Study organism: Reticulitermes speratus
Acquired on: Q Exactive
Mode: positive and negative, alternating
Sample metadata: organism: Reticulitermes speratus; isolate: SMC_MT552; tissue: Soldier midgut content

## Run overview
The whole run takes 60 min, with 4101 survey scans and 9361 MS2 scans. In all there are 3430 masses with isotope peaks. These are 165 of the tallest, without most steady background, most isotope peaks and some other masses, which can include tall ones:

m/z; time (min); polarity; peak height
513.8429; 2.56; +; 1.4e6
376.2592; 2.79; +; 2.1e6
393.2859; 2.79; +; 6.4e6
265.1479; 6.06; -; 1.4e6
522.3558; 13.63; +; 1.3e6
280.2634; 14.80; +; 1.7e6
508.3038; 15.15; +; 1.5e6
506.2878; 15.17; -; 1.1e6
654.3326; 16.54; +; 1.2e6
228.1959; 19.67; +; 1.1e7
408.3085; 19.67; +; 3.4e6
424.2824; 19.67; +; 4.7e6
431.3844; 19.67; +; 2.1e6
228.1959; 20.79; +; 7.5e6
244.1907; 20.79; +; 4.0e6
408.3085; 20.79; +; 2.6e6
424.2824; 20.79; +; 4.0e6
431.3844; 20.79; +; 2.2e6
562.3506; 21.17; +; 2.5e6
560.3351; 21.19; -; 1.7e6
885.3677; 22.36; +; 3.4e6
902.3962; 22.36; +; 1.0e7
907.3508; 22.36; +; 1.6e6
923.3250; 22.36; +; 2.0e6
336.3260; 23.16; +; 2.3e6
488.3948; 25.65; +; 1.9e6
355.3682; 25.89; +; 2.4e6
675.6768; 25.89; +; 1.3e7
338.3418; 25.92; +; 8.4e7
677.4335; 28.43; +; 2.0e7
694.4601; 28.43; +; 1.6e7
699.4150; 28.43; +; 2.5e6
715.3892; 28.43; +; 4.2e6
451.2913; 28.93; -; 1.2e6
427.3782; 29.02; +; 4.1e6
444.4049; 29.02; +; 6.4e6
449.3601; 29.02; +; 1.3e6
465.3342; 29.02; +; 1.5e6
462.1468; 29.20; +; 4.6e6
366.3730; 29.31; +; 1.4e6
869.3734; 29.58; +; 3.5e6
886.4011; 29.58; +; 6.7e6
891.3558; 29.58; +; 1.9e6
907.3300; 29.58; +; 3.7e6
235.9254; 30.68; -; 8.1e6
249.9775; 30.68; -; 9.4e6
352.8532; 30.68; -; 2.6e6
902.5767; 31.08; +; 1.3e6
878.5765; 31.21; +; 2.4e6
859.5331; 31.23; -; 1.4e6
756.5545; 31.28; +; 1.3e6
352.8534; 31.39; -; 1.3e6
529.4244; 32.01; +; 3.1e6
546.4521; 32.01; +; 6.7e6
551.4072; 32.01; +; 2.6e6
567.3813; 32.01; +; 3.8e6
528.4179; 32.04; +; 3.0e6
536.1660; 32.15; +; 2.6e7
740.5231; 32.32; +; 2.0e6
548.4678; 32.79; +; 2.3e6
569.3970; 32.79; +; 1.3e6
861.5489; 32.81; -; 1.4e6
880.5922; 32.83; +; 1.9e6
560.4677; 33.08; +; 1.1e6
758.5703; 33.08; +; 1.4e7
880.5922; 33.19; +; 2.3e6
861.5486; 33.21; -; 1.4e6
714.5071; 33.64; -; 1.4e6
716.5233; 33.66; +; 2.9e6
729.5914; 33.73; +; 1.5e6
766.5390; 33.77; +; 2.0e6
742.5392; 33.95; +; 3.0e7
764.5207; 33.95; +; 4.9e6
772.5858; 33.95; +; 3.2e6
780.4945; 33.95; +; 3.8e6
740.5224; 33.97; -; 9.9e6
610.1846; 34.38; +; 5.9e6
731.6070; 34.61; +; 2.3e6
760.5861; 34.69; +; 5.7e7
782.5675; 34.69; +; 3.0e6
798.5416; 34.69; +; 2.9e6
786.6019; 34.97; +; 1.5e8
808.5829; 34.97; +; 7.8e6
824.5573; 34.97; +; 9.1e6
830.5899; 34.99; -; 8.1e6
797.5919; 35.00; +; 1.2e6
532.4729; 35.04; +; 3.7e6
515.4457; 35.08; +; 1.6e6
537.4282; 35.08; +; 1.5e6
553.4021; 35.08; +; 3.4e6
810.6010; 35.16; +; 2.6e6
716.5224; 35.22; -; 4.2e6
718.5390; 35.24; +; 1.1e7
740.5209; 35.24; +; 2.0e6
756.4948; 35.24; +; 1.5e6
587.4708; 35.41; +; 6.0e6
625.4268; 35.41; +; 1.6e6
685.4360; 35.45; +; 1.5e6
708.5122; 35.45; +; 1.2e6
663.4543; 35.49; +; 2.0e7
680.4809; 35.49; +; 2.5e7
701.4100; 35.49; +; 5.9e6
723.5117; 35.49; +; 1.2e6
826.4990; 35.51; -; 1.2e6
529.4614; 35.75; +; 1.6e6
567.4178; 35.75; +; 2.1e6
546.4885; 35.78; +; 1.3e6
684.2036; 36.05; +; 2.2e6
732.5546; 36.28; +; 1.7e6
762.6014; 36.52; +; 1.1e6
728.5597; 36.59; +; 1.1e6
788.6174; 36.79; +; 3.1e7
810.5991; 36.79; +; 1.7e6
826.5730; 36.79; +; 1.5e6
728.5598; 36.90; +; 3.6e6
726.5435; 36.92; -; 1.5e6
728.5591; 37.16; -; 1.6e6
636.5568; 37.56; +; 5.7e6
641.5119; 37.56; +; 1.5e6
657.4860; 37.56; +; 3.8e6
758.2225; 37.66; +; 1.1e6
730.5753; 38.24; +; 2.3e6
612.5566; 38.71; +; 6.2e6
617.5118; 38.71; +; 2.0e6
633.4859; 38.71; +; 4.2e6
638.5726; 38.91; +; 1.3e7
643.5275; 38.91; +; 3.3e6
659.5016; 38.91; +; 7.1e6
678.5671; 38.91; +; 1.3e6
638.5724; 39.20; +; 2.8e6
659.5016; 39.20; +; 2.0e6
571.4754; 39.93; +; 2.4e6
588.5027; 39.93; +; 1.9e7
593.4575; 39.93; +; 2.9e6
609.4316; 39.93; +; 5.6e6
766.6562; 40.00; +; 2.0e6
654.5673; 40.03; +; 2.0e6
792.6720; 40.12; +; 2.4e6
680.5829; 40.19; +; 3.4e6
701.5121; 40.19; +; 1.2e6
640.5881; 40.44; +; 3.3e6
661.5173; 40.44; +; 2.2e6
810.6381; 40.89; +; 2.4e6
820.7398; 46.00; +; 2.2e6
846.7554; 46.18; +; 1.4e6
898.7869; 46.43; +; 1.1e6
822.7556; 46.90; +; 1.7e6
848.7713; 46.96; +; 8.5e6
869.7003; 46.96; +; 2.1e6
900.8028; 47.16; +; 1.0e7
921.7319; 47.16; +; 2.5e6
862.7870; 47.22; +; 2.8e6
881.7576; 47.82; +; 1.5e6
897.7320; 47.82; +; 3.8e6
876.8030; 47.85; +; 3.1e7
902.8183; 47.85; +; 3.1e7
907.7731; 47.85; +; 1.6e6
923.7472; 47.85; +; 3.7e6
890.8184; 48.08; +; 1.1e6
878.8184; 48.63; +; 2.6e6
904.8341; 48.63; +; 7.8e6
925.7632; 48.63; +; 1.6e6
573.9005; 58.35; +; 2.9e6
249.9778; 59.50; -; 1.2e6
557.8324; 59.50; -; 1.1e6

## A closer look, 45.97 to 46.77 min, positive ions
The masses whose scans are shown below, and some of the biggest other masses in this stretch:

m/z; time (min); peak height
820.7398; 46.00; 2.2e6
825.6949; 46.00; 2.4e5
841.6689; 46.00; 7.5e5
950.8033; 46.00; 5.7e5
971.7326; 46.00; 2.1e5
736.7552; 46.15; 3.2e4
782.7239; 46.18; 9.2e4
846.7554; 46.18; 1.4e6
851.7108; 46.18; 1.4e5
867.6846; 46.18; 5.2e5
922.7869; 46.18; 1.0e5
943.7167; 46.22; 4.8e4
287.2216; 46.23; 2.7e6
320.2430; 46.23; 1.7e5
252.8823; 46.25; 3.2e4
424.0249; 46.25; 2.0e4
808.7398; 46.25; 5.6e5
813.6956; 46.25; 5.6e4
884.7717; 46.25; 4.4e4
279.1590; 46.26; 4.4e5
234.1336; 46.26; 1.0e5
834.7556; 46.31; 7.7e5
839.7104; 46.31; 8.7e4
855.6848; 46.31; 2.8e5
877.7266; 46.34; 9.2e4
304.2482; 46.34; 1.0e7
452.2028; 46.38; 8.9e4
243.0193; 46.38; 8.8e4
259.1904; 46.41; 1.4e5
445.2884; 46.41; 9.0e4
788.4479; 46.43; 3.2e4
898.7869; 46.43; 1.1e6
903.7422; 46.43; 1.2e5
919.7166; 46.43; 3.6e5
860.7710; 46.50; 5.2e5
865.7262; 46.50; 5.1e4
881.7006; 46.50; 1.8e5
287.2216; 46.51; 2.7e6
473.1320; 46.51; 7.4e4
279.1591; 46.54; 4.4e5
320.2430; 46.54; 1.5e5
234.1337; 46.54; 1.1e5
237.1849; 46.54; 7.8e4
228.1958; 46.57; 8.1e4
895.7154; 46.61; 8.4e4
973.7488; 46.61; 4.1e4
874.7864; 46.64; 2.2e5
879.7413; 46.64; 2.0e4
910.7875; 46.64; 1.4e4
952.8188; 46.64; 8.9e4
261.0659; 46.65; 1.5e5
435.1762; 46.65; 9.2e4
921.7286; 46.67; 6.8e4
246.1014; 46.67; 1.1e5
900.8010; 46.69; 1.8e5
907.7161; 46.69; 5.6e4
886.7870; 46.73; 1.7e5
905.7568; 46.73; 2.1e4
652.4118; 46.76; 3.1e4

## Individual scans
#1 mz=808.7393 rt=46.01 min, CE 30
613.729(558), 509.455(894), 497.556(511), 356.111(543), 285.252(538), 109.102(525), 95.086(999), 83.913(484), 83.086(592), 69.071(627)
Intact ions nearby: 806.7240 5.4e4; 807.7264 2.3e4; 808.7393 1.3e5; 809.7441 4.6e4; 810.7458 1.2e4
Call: Best ion formula, uncertain: C50H98NO6+.

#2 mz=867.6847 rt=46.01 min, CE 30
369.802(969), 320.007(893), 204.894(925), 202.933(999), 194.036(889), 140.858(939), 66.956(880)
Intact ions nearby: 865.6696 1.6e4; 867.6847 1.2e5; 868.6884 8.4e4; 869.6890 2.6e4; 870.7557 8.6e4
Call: Best ion formula, uncertain: C53H96KO6+. Another ion of the same compound would help confirm this. Much of the strong signal is not assigned to this ion.

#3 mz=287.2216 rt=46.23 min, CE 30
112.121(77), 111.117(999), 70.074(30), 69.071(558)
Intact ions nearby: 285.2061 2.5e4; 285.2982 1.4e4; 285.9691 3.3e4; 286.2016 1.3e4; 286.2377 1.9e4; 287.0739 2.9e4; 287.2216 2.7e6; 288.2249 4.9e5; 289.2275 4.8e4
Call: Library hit: 2,2,4-Trimethyl-1,3-pentadienol diisobutyrate; C16H30O4; [M+H]+; CC(C)C(=O)OCC(C)(C)C(OC(=O)C(C)C)C(C)C. Class: Organic acids and derivatives / Carboxylic acids and derivatives.
Annotated peaks:
111.117 C8H15+
69.071 C5H9+

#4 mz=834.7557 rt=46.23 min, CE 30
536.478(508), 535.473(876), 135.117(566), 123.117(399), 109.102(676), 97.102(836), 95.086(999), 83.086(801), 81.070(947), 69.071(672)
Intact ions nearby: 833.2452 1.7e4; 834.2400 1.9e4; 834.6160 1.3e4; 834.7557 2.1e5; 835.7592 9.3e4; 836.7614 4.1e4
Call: Likely formula C52H96O6 ([M+NH4]+, ion C52H100NO6+). Likely class: Glycerolipids.
Annotated peaks:
535.473 C34H63O4+
135.117 C10H15+
123.117 C9H15+
109.102 C8H13+
97.102 C7H13+
95.086 C7H11+
83.086 C6H11+
81.070 C6H9+
69.071 C5H9+

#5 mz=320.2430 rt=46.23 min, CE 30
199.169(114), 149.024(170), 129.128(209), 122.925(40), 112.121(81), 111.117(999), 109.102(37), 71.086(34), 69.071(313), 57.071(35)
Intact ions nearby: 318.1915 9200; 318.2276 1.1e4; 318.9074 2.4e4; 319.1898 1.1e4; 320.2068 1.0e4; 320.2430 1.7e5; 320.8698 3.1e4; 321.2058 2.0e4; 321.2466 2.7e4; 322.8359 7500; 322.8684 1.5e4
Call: Likely formula C16H30O5 ([M+NH4]+, ion C16H34NO5+).
Annotated peaks:
199.169 C12H23O2+
129.128 C8H17O+
111.117 C8H15+
69.071 C5H9+

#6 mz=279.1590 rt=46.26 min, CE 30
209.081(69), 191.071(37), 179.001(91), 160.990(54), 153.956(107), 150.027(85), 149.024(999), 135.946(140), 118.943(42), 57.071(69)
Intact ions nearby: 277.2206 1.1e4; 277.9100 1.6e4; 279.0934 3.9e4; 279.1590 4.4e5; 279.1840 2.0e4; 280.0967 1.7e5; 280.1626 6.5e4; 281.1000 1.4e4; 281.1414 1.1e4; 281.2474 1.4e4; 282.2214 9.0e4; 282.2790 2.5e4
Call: Likely formula C16H22O4 ([M+H]+, ion C16H23O4+). Likely class: Benzene and substituted derivatives.
Annotated peaks:
209.081 C11H13O4+
149.024 C8H5O3+
57.071 C4H9+

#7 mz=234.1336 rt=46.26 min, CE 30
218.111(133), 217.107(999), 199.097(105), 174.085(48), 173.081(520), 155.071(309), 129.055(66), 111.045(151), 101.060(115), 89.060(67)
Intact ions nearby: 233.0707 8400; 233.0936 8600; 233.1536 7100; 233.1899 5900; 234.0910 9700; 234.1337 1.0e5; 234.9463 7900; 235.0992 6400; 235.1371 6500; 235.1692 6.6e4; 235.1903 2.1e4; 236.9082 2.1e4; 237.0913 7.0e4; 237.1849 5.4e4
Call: Ion formula C10H20NO5+; adduct and structure open.
Annotated peaks:
217.107 C10H17O5+
199.097 C10H15O4+
173.081 C8H13O4+
155.071 C8H11O3+
129.055 C6H9O3+
111.045 C6H7O2+
101.060 C5H9O2+
89.060 C4H9O2+

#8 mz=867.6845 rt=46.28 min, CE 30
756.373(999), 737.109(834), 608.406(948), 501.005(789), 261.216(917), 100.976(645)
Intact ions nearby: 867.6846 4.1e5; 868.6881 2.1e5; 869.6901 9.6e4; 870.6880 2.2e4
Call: Ion formula C53H96KO6+; adduct and structure open. Another ion of the same compound would help confirm this. Much of the strong signal is not assigned to this ion.

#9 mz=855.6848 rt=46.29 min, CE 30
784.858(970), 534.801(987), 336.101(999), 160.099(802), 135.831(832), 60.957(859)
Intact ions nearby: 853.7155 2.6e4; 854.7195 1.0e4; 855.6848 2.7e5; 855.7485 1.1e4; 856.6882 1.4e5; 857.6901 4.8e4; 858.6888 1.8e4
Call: Appears at about the same time as scan 4, and together they fit one molecule, C52H96O6, as [M+NH4]+ there and [M+K]+ here. The ion is then C52H96KO6+.

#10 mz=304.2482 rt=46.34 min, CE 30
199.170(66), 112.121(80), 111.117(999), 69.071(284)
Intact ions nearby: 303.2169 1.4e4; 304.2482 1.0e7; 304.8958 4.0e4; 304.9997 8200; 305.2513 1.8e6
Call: Likely 2,2,4-Trimethyl-1,3-pentadienol diisobutyrate, CC(C)C(=O)OCC(C)(C)C(OC(=O)C(C)C)C(C)C (C16H30O4, [M+NH4]+). Likely class: Carboxylic acids and derivatives.
Candidates for C16H30O4 [M+NH4]+, with the chance of each:
2,2,4-Trimethyl-1,3-pentadienol diisobutyrate, CC(C)C(=O)OCC(C)(C)C(OC(=O)C(C)C)C(C)C, p=87%
(3-butanoyloxy-2,2,4-trimethylpentyl) butanoate, CCCC(=O)OCC(C)(C)C(OC(=O)CCC)C(C)C, p=4%
not listed, p=9%
Annotated peaks:
199.170 C12H23O2+
111.117 C8H15+
69.071 C5H9+

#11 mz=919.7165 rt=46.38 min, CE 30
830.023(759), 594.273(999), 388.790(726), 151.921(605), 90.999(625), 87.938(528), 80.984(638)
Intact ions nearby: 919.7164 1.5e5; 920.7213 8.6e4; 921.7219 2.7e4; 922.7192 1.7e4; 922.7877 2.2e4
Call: Ion formula C57H100KO6+; adduct and structure open. Another ion of the same compound would help confirm this. Much of the strong signal is not assigned to this ion.

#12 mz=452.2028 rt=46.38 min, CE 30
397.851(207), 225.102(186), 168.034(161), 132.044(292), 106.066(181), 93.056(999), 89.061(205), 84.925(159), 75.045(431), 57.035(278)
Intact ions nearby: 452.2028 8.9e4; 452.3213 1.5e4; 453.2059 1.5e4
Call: Likely formula C21H26N2O8 ([M+NH4]+, ion C21H30N3O8+). Likely class: Benzene and substituted derivatives. A better scan would help confirm this.
Candidates for C21H26N2O8 [M+NH4]+, with the chance of each:
O=C(Nc1ccc(Cc2ccc(NC(=O)OCC(O)CO)cc2)cc1)OCC(O)CO (in silico), p=17%
O=C(Nc1ccc(Cc2ccc(NC(=O)OC(CO)CO)cc2)cc1)OC(CO)CO, p=5%
not listed, p=78%
Annotated peaks:
132.044 C8H6NO+
106.066 C7H8N+
93.056 C3H9O3+
89.061 C4H9O2+
75.045 C3H7O2+
57.035 C3H5O+

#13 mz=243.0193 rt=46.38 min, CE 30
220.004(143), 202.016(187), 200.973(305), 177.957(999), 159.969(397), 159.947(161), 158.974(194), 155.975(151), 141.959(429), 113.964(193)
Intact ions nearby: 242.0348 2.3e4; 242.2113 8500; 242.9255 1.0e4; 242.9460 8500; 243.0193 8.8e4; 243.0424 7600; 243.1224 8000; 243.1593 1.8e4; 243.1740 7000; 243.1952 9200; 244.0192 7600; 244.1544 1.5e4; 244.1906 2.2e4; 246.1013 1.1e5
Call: Likely inorganic or metal-containing ion.

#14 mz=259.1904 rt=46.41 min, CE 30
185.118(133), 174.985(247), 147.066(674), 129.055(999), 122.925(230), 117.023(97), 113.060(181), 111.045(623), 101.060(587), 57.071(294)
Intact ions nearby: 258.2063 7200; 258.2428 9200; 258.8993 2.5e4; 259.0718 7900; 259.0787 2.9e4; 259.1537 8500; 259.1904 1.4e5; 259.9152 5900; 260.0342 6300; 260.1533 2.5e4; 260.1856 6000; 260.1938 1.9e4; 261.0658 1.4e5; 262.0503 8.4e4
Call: Tentatively dibutyladipate, CCCCOC(=O)CCCCC(=O)OCCCC (C14H26O4, [M+H]+). Likely class: Fatty Acyls.
Candidates for C14H26O4 [M+H]+, with the chance of each:
dibutyladipate, CCCCOC(=O)CCCCC(=O)OCCCC, p=54%
Diisobutyl adipate, CC(C)COC(=O)CCCCC(=O)OCC(C)C, p=19%
not listed, p=27%
Annotated peaks:
185.118 C10H17O3+
147.066 C6H11O4+
129.055 C6H9O3+
113.060 C6H9O2+
111.045 C6H7O2+
101.060 C5H9O2+
57.071 C4H9+

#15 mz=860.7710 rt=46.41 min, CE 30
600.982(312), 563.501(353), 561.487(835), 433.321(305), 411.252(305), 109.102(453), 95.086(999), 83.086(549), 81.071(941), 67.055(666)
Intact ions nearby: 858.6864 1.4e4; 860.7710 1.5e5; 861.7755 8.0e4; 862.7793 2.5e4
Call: Ion formula C54H102NO6+; adduct and structure open.
Annotated peaks:
433.321 C26H43NO4+•
109.102 C8H13+
95.086 C7H11+
83.086 C6H11+
81.071 C6H9+
67.055 C5H7+

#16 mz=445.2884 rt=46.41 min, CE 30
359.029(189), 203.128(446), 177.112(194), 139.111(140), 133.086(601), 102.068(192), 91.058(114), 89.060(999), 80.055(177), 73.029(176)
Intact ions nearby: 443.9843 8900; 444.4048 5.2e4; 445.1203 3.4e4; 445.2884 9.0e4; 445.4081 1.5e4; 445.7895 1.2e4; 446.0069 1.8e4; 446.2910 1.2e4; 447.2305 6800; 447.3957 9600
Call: Unassigned.

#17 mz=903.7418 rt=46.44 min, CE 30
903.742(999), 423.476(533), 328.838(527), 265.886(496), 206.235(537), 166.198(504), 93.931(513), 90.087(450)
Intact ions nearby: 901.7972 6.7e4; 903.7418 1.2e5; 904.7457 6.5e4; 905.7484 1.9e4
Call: Comes out with scan 11, and the two masses fit one molecule, C57H100O6, as [M+K]+ there and [M+Na]+ here. The ion is then C57H100NaO6+.

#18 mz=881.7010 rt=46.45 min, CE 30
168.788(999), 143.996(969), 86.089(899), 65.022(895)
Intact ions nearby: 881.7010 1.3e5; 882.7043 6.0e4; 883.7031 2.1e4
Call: Appears at about the same time as scan 15, and together they fit one molecule, C54H98O6, as [M+NH4]+ there and [M+K]+ here. That would make the ion C54H98KO6+.

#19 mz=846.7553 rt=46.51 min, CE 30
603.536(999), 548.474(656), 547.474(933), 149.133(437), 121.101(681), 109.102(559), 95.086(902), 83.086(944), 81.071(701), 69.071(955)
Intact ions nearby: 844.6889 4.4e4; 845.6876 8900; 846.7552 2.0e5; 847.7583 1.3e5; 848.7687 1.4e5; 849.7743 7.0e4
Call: This mass peaks at the same time as that of scan 2, and the two masses fit one molecule, C53H96O6, as [M+K]+ there and [M+NH4]+ here. [M+NH4]+ of TG 50:3, C53H96O6 (rule-based lipid annotation). Sum composition; the individual chains are not resolved.
Annotated peaks:
603.536 C39H71O4+
547.474 C35H63O4+
149.133 C11H17+
121.101 C9H13+
109.102 C8H13+
95.086 C7H11+
83.086 C6H11+
81.071 C6H9+
69.071 C5H9+

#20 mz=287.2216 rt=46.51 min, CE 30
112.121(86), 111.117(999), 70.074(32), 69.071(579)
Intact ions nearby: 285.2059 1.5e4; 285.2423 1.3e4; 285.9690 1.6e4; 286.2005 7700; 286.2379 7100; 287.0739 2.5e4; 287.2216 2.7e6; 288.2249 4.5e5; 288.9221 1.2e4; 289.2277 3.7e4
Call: 2,2,4-Trimethyl-1,3-pentadienol diisobutyrate, C16H30O4, [M+H]+, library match (level 2). SMILES O=C(OC(C(C)C)C(C)(C)COC(=O)C(C)C)C(C)C.
Annotated peaks:
111.117 C8H15+
69.071 C5H9+

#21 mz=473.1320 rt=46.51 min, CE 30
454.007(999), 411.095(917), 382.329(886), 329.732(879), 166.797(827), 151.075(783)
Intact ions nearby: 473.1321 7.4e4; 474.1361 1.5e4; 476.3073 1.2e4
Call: Ion formula C21H26KN2O8+; adduct and structure open. Another ion of the same compound would help confirm this. Much of the strong signal is not assigned to this ion.

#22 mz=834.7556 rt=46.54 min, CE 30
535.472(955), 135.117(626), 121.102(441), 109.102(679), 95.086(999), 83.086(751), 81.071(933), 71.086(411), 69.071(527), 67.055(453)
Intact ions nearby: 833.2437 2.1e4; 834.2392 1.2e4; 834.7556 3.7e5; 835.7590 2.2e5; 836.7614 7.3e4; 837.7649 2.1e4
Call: Lipid: TG 49:2 (C52H96O6, [M+NH4]+).
Annotated peaks:
135.117 C10H15+
121.102 C9H13+
109.102 C8H13+
95.086 C7H11+
83.086 C6H11+
81.071 C6H9+
71.086 C5H11+
69.071 C5H9+
67.055 C5H7+

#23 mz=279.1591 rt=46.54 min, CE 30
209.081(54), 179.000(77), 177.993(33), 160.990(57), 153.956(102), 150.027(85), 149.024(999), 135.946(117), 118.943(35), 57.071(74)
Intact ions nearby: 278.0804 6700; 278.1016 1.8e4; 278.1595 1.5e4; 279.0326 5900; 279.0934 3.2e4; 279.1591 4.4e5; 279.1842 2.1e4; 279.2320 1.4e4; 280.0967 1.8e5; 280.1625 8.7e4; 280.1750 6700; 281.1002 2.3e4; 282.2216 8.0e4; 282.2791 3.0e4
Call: Likely formula C16H22O4 ([M+H]+, ion C16H23O4+). Likely class: Benzene and substituted derivatives.
Annotated peaks:
209.081 C11H13O4+
149.024 C8H5O3+
57.071 C4H9+

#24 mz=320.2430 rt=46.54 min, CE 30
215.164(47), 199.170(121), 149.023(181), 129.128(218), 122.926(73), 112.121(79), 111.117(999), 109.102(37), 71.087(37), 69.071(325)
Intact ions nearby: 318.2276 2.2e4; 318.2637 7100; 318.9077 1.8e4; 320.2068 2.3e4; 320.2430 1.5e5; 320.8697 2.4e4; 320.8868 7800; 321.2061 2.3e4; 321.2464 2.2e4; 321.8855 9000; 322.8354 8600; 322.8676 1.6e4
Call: Likely formula C16H30O5 ([M+NH4]+, ion C16H34NO5+).
Annotated peaks:
215.164 C12H23O3+
199.170 C12H23O2+
129.128 C8H17O+
111.117 C8H15+
69.071 C5H9+

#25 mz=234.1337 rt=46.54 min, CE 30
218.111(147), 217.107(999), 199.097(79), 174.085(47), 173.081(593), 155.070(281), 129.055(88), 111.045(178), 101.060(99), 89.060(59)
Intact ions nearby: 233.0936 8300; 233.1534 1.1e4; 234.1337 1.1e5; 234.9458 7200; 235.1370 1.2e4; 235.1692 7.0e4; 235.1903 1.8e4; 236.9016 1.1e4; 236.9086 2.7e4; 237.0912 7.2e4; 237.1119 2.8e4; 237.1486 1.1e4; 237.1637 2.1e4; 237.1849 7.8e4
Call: Ion formula C10H20NO5+; adduct and structure open.
Annotated peaks:
217.107 C10H17O5+
199.097 C10H15O4+
173.081 C8H13O4+
155.070 C8H11O3+
129.055 C6H9O3+
111.045 C6H7O2+
101.060 C5H9O2+
89.060 C4H9O2+

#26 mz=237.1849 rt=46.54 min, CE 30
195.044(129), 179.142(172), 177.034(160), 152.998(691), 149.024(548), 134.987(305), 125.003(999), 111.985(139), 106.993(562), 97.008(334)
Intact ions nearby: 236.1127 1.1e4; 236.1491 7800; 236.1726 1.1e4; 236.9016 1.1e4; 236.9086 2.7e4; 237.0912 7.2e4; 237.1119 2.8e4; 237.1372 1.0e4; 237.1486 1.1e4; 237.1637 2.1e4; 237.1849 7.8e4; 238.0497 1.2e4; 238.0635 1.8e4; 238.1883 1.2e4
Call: Best ion formula, uncertain: C15H25O2+. The call may need more than this one scan. Much of the strong signal is not assigned to this ion. The spectrum may be mixed.

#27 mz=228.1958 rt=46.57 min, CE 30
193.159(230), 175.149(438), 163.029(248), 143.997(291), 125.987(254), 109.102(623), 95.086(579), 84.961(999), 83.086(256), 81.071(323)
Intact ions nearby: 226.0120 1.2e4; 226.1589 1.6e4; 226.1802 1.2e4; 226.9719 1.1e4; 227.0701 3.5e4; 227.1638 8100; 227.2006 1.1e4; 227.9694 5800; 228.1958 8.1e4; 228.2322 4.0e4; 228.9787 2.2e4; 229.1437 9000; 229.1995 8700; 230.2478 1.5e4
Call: Ion formula C13H26NO2+; adduct and structure open.
Annotated peaks:
193.159 C13H21O+
175.149 C13H19+
109.102 C8H13+
95.086 C7H11+
83.086 C6H11+
81.071 C6H9+

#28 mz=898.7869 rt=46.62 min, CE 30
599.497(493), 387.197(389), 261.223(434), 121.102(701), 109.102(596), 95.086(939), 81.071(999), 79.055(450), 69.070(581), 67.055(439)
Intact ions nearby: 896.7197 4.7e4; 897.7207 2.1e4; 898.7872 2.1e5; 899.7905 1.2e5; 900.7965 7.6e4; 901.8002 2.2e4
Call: This mass peaks at the same time as that of scan 11, and the two masses fit one molecule, C57H100O6, as [M+K]+ there and [M+NH4]+ here. So this ion is probably C57H104NO6+.
Annotated peaks:
261.223 C18H29O+
121.102 C9H13+
109.102 C8H13+
95.086 C7H11+
81.071 C6H9+
79.055 C6H7+
69.070 C5H9+
67.055 C5H7+

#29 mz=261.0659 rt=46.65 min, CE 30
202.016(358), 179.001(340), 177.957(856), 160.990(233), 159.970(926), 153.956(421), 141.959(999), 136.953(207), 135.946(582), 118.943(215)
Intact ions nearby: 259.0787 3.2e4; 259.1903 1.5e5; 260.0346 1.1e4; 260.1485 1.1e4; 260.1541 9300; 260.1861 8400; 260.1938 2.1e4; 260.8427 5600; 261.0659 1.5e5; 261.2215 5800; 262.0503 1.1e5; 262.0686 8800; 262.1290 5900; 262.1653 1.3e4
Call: Probably not a sample metabolite as such: iron adduct ion, FeC9H19NO4+.

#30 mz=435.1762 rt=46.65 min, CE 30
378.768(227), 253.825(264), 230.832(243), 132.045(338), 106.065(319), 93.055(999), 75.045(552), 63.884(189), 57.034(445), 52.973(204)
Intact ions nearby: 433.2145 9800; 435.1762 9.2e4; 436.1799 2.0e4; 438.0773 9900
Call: Best ion formula, uncertain: C21H27N2O8+.
Candidates for C21H26N2O8 [M+H]+, with the chance of each:
O=C(Nc1ccc(Cc2ccc(NC(=O)OCC(O)CO)cc2)cc1)OCC(O)CO (in silico), p=18%
not listed, p=82%
Annotated peaks:
132.045 C8H6NO+
106.065 C7H8N+
93.055 C3H9O3+
75.045 C3H7O2+
57.034 C3H5O+

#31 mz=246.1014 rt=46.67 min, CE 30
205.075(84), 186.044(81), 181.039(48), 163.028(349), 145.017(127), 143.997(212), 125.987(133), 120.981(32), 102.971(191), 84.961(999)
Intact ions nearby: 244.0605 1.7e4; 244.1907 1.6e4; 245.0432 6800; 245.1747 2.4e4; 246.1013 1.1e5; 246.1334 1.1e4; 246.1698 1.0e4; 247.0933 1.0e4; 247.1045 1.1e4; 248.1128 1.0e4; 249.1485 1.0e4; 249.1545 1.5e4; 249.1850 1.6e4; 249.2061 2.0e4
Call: Probably not a sample metabolite as such: calcium adduct ion, CaC9H20NO4+.

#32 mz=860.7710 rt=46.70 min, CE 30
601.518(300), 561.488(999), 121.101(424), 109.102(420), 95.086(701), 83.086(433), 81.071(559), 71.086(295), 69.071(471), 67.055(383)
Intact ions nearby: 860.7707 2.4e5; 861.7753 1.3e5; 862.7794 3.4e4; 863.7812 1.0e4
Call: [M+NH4]+ of TG 51:3, C54H98O6 (rule-based lipid annotation).
Annotated peaks:
561.488 C36H65O4+
121.101 C9H13+
109.102 C8H13+
95.086 C7H11+
83.086 C6H11+
81.071 C6H9+
71.086 C5H11+
69.071 C5H9+
67.055 C5H7+

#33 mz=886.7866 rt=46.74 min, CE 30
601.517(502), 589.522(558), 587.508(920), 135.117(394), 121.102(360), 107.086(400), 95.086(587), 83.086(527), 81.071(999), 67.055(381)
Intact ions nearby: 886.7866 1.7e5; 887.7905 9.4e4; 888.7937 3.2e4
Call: Best ion formula, uncertain: C56H104NO6+.
Annotated peaks:
589.522 C38H69O4+
135.117 C10H15+
121.102 C9H13+
107.086 C8H11+
95.086 C7H11+
83.086 C6H11+
81.071 C6H9+
67.055 C5H7+

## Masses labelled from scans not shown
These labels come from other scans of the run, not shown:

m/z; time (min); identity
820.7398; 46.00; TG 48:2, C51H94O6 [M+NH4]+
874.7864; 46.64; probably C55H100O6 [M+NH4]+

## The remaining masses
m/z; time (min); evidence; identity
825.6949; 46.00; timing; probably [M+Na]+ of the molecule that gives 820.7398 (TG 48:2)
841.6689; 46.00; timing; probably [M+K]+ of the molecule that gives 820.7398 (TG 48:2)
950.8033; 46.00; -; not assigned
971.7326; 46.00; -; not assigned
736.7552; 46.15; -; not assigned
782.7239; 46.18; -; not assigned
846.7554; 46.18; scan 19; TG 50:3, C53H96O6 [M+NH4]+
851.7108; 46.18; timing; probably [M+Na]+ of the molecule that gives 846.7554 (TG 50:3)
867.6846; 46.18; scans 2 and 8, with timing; probably [M+K]+ of the molecule that gives 846.7554 (TG 50:3)
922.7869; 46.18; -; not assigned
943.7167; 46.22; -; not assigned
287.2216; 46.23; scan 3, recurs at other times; putatively 2,2,4-Trimethyl-1,3-pentadienol diisobutyrate, C16H30O4 [M+H]+, usually a lab contaminant (perhaps background, or a peak's tail)
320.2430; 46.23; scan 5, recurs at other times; probably C16H30O5 [M+NH4]+ (perhaps background, or a peak's tail)
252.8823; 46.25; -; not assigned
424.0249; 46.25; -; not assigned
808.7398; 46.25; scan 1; tentatively C50H98NO6+
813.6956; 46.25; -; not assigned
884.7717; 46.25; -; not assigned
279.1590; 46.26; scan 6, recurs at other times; probably C16H22O4 [M+H]+ (perhaps background, or a peak's tail)
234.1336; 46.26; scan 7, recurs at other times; C10H20NO5+ (perhaps background, or a peak's tail)
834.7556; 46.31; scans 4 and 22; TG 49:2, C52H96O6 [M+NH4]+
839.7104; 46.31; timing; probably [M+Na]+ of the molecule that gives 834.7556 (TG 49:2)
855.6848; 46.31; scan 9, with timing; probably [M+K]+ of the molecule that gives 834.7556 (TG 49:2)
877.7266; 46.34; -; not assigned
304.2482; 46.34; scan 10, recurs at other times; likely 2,2,4-Trimethyl-1,3-pentadienol diisobutyrate, C16H30O4 [M+NH4]+, usually a lab contaminant (perhaps background, or a peak's tail)
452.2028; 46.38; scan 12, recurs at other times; probably C21H26N2O8 [M+NH4]+ (perhaps background, or a peak's tail)
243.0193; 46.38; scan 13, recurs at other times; probably an inorganic or metal-containing ion (perhaps background, or a peak's tail)
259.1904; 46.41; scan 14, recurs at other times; tentatively dibutyladipate, C14H26O4 [M+H]+, usually a lab contaminant (perhaps background, or a peak's tail)
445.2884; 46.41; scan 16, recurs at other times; not assigned (perhaps background, or a peak's tail)
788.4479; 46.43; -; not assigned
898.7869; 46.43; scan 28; C57H104NO6+, which with 903.7422 and 919.7166 fits [M+NH4]+ of C57H100O6
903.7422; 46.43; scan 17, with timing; probably [M+Na]+ of the molecule that gives 898.7869 (C57H100O6)
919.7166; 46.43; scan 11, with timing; probably [M+K]+ of the molecule that gives 898.7869 (C57H100O6)
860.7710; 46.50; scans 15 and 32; TG 51:3, C54H98O6 [M+NH4]+
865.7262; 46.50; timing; probably [M+Na]+ of the molecule that gives 860.7710 (TG 51:3)
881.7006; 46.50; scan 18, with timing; probably [M+K]+ of the molecule that gives 860.7710 (TG 51:3)
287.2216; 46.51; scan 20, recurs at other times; putatively 2,2,4-Trimethyl-1,3-pentadienol diisobutyrate, C16H30O4 [M+H]+, usually a lab contaminant (perhaps background, or a peak's tail)
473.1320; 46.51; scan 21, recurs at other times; probably C21H26KN2O8+ (the spectrum may be mixed) (perhaps background, or a peak's tail)
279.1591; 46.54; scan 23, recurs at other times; probably C16H22O4 [M+H]+ (perhaps background, or a peak's tail)
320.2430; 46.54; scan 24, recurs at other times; probably C16H30O5 [M+NH4]+ (perhaps background, or a peak's tail)
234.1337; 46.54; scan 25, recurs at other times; C10H20NO5+ (perhaps background, or a peak's tail)
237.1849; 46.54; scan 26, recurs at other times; tentatively C15H25O2+ (the spectrum may be mixed) (perhaps background, or a peak's tail)
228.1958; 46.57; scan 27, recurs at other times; C13H26NO2+ (perhaps background, or a peak's tail)
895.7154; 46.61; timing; probably [M+K]+ of the molecule that gives 874.7864 (C55H100O6)
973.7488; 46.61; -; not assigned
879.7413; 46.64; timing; probably [M+Na]+ of the molecule that gives 874.7864 (C55H100O6)
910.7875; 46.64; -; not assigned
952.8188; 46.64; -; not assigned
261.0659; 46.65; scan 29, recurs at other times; probably an iron adduct ion (perhaps background, or a peak's tail)
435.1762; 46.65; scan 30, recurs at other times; tentatively C21H27N2O8+ (perhaps background, or a peak's tail)
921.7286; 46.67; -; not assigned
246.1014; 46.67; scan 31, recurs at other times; probably a calcium adduct ion (perhaps background, or a peak's tail)
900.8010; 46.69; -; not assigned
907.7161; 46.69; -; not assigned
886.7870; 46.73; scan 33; tentatively C56H104NO6+
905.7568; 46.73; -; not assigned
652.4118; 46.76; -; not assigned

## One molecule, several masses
- At 46.00 min, 3 masses probably come from one molecule, TG 48:2 (C51H94O6): 820.7398 [M+NH4]+, 825.6949 [M+Na]+ and 841.6689 [M+K]+.
- At 46.18 min, 3 masses probably come from one molecule, TG 50:3 (C53H96O6): 846.7554 [M+NH4]+, 851.7108 [M+Na]+ and 867.6846 [M+K]+.
- At 46.31 min, 3 masses probably come from one molecule, TG 49:2 (C52H96O6): 834.7556 [M+NH4]+, 839.7104 [M+Na]+ and 855.6848 [M+K]+.
- At 46.43 min, 3 masses probably come from one molecule, C57H100O6: 898.7869 [M+NH4]+, 903.7422 [M+Na]+ and 919.7166 [M+K]+.
- At 46.50 min, 3 masses probably come from one molecule, TG 51:3 (C54H98O6): 860.7710 [M+NH4]+, 865.7262 [M+Na]+ and 881.7006 [M+K]+.
- At 46.64 min, 3 masses probably come from one molecule, C55H100O6: 874.7864 [M+NH4]+, 879.7413 [M+Na]+ and 895.7154 [M+K]+.